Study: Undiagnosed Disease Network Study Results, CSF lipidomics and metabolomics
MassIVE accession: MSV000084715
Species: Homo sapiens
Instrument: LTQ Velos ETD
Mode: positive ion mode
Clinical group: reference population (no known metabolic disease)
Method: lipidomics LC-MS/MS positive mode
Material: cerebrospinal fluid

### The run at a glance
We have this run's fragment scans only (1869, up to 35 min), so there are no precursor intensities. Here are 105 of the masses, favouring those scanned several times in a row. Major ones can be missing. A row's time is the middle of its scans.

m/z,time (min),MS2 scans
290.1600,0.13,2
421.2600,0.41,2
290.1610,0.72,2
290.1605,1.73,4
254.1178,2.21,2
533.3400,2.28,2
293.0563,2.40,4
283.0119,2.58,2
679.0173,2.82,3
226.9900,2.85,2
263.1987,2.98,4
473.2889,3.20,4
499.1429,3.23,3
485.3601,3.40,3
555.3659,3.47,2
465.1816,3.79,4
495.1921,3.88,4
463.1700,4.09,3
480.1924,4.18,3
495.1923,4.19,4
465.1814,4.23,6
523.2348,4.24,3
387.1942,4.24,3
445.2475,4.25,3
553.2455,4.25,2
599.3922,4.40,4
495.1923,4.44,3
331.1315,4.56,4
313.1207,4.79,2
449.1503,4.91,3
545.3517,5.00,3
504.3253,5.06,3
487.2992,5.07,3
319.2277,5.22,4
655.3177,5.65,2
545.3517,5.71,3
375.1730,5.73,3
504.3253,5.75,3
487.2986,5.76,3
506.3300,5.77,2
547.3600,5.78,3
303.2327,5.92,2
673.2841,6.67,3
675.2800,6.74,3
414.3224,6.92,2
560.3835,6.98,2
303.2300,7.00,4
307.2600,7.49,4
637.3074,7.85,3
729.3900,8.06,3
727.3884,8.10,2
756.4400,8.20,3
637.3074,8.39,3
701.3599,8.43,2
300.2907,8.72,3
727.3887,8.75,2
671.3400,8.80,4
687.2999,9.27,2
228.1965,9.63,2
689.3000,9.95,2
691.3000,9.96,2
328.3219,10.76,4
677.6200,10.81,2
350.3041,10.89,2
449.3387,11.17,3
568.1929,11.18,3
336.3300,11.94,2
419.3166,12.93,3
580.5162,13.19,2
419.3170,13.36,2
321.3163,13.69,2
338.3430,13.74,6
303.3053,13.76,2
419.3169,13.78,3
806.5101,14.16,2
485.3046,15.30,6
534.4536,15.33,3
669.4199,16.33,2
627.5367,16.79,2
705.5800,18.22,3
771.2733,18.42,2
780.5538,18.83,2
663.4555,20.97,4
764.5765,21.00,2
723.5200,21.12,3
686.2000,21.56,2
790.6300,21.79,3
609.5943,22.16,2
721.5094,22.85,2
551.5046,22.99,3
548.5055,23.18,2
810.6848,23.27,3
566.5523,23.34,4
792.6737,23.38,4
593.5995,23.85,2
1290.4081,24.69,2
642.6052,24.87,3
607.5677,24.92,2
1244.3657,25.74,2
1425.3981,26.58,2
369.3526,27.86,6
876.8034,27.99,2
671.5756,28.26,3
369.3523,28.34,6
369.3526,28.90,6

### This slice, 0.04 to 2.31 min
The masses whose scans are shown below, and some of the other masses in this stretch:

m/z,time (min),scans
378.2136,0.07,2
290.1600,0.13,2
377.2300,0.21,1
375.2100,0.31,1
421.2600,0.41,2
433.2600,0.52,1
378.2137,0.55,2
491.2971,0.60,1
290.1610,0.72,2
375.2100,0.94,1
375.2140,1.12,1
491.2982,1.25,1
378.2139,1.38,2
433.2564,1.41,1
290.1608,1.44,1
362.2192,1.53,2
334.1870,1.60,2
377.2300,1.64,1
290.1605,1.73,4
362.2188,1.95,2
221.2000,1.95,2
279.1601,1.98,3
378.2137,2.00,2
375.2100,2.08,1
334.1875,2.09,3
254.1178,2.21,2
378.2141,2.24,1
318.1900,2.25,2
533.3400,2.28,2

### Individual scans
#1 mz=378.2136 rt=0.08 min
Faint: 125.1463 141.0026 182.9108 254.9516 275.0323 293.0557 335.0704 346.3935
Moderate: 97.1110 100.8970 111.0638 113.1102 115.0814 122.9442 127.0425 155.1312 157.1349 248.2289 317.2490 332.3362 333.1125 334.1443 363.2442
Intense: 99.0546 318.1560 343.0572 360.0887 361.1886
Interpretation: Tentative composition C17H32NO8+. A better scan would help confirm this.

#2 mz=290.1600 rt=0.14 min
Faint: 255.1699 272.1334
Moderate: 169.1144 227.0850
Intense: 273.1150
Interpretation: Ion formula C13H24NO6+; adduct and structure open. A better scan would help confirm this. Some main peaks are unassigned, so the spectrum may be mixed.

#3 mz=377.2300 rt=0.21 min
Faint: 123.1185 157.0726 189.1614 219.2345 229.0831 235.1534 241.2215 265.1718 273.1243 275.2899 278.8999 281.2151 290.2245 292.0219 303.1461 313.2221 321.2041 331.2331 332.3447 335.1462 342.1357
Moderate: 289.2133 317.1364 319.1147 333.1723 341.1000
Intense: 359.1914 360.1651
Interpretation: Tentative composition C20H34NaO5+. A better scan would help confirm this.

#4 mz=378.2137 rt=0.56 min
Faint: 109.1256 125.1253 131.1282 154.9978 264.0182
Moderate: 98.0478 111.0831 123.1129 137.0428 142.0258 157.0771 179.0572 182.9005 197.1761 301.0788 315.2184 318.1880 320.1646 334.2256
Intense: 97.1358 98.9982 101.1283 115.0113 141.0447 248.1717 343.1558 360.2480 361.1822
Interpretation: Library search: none. No formula scored well. Small ions: 157.0771 C10H9N2+, 141.0447 C9H5N2+.

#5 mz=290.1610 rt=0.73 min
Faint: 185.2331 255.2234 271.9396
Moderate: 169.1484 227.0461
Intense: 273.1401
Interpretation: Ion formula C13H24NO6+; adduct and structure open. A better scan would help confirm this. Some main peaks are unassigned, so the spectrum may be mixed.

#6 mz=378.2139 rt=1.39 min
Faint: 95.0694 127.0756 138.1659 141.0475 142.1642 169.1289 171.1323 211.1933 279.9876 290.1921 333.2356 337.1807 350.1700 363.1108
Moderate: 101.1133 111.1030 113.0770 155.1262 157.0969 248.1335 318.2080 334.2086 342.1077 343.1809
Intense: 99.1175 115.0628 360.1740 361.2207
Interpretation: Tentative composition C17H32NO8+. A better scan would help confirm this.

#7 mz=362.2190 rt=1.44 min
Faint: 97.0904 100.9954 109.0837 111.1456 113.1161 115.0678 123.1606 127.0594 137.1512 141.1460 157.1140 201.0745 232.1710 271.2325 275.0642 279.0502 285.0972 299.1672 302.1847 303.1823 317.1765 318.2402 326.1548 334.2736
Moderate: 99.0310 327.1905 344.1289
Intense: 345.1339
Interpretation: Tentative composition C17H32NO7+. A better scan would help confirm this. Some main peaks are unassigned, so the spectrum may be mixed.

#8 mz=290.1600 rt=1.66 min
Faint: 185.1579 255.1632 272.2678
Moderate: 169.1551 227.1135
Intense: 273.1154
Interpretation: Ion formula C13H24NO6+; adduct and structure open. A better scan would help confirm this. Some main peaks are unassigned, so the spectrum may be mixed.

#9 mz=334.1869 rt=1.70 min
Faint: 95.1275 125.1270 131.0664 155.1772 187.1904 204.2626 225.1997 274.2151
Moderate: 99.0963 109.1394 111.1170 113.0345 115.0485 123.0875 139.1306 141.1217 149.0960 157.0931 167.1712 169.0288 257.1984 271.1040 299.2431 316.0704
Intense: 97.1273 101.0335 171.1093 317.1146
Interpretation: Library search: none. No formula scored well. Small ions: 113.0345 C4H5N2O2+, 111.1170 C8H15+.

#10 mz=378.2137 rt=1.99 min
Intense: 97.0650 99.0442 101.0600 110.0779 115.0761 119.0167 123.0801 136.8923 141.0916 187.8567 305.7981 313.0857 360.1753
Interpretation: Likely formula C17H28O8 ([M+NH4]+, ion C17H32NO8+). A better scan would help confirm this. (p = 0.70).
Annotated peaks:
  141.0916 C8H13O2+
  123.0801 C8H11O+
  115.0761 C6H11O2+
  101.0600 C5H9O2+
  99.0442 C5H7O2+
  97.0650 C6H9O+

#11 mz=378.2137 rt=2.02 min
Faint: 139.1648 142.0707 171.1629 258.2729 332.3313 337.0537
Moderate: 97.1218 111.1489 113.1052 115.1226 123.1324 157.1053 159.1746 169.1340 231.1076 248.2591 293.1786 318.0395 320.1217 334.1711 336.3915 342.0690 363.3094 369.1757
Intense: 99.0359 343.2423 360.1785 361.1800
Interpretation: Tentative composition C17H32NO8+. A better scan would help confirm this.

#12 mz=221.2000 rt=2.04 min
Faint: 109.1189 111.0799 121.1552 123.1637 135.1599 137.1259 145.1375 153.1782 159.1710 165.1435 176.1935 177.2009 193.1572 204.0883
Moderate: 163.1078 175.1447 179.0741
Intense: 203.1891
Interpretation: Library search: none. No formula scored well. Losses from the precursor: H2O to 203.1891.

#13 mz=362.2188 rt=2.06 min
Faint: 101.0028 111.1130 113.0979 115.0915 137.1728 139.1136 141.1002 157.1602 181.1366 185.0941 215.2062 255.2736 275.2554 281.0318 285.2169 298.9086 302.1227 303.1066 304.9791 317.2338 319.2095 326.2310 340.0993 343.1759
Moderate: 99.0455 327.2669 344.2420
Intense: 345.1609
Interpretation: Ion formula C17H32NO7+; adduct and structure open. A better scan would help confirm this. Some main peaks are unassigned, so the spectrum may be mixed.

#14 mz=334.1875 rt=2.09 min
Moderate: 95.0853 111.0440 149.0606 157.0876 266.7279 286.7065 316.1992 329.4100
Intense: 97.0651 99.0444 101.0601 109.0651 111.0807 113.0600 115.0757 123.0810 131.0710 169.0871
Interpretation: Tentative composition C15H28NO7+. This spectrum alone may not be enough to confirm it. (p = 0.79).
Annotated peaks:
  169.0871 C9H13O3+
  149.0606 C9H9O2+
  131.0710 C6H11O3+
  123.0810 C8H11O+
  115.0757 C6H11O2+
  113.0600 C6H9O2+
  111.0807 C7H11O+
  111.0440 C6H7O2+
  109.0651 C7H9O+
  101.0601 C5H9O2+
  99.0444 C5H7O2+
  97.0651 C6H9O+
  95.0853 C7H11+

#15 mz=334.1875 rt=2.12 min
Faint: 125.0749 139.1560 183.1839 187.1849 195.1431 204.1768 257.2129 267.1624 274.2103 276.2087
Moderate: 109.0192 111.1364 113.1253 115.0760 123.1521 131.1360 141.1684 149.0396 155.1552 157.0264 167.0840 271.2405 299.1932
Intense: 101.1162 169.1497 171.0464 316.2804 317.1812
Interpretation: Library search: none. No formula scored well. Small ions: 155.1552 C9H19N2+, 115.0760 C6H11O2+.

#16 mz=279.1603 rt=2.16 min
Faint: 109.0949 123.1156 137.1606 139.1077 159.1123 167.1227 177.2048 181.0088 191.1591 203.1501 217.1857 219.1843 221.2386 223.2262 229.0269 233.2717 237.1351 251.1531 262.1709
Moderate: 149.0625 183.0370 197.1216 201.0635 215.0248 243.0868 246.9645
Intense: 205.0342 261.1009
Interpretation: Ion formula C16H23O4+; adduct and structure open. A better scan would help confirm this. Some main peaks are unassigned, so the spectrum may be mixed.

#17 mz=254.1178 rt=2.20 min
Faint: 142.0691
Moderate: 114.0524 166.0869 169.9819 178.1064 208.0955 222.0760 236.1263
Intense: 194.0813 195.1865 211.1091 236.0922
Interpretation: Tentative composition C16H16NO2+. A better scan would help confirm this.

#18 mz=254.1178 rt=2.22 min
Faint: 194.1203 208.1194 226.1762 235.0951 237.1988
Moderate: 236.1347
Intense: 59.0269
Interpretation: Tentative composition C16H16NO2+. A better scan would help confirm this. Some main peaks are unassigned, so the spectrum may be mixed.

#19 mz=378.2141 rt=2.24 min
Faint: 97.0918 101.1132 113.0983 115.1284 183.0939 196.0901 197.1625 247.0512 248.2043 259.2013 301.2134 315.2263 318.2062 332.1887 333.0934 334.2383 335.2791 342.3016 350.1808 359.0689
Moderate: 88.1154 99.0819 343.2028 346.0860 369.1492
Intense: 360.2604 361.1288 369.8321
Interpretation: Tentative composition C17H32NO8+. A better scan would help confirm this. Some main peaks are unassigned, so the spectrum may be mixed.

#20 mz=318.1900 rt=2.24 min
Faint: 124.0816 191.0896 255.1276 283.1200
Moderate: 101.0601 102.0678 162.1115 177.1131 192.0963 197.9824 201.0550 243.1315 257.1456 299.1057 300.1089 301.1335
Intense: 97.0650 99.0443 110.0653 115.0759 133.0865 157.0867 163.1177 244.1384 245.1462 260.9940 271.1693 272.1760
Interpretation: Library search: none. No formula scored well. Small ions: 157.0867 C8H13O3+, 133.0865 C6H13O3+, 115.0759 C6H11O2+, 101.0601 C5H9O2+, 99.0443 C5H7O2+, 97.0650 C6H9O+. Commonly read as 133.0865 (polyethylene glycol unit), though other structures fit.

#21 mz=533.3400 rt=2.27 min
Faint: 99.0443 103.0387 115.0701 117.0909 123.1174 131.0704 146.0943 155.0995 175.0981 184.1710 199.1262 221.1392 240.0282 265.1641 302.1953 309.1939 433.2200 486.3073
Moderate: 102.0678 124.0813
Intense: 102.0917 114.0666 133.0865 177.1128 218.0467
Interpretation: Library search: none. No formula scored well. Small ions: 133.0865 C6H13O3+, 123.1174 C9H15+, 114.0666 C4H8N3O+, 102.0917 C5H12NO+. Commonly read as 133.0865 (polyethylene glycol unit), though other structures fit.

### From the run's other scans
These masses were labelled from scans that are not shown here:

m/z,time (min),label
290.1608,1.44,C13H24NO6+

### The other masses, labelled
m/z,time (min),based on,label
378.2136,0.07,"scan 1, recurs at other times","tentatively C17H32NO8+ (perhaps background, or a peak's tail)"
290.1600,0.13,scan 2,probably C13H24NO6+ (the spectrum may be mixed)
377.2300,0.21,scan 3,tentatively C20H34NaO5+
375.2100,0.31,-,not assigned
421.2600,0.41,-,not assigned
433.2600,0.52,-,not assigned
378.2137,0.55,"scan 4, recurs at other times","not assigned (perhaps background, or a peak's tail)"
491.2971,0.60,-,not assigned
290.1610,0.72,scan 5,probably C13H24NO6+ (the spectrum may be mixed)
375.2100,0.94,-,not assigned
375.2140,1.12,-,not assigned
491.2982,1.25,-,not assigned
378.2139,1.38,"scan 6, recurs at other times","tentatively C17H32NO8+ (perhaps background, or a peak's tail)"
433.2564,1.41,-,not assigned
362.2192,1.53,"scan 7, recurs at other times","tentatively C17H32NO7+ (the spectrum may be mixed) (perhaps background, or a peak's tail)"
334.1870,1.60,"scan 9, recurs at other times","not assigned (perhaps background, or a peak's tail)"
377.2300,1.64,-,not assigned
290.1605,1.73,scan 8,probably C13H24NO6+ (the spectrum may be mixed)
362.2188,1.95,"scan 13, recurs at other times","probably C17H32NO7+ (the spectrum may be mixed) (perhaps background, or a peak's tail)"
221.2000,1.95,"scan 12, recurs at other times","not assigned (perhaps background, or a peak's tail)"
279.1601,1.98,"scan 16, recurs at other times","probably C16H23O4+ (the spectrum may be mixed) (perhaps background, or a peak's tail)"
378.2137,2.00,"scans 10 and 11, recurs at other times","probably C17H28O8 [M+NH4]+ (perhaps background, or a peak's tail)"
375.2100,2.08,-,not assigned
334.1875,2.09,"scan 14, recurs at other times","tentatively C15H28NO7+ (perhaps background, or a peak's tail)"
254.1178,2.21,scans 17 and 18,tentatively C16H16NO2+
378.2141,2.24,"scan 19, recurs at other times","tentatively C17H32NO8+ (the spectrum may be mixed) (perhaps background, or a peak's tail)"
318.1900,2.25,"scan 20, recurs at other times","not assigned (perhaps background, or a peak's tail)"
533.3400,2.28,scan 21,not assigned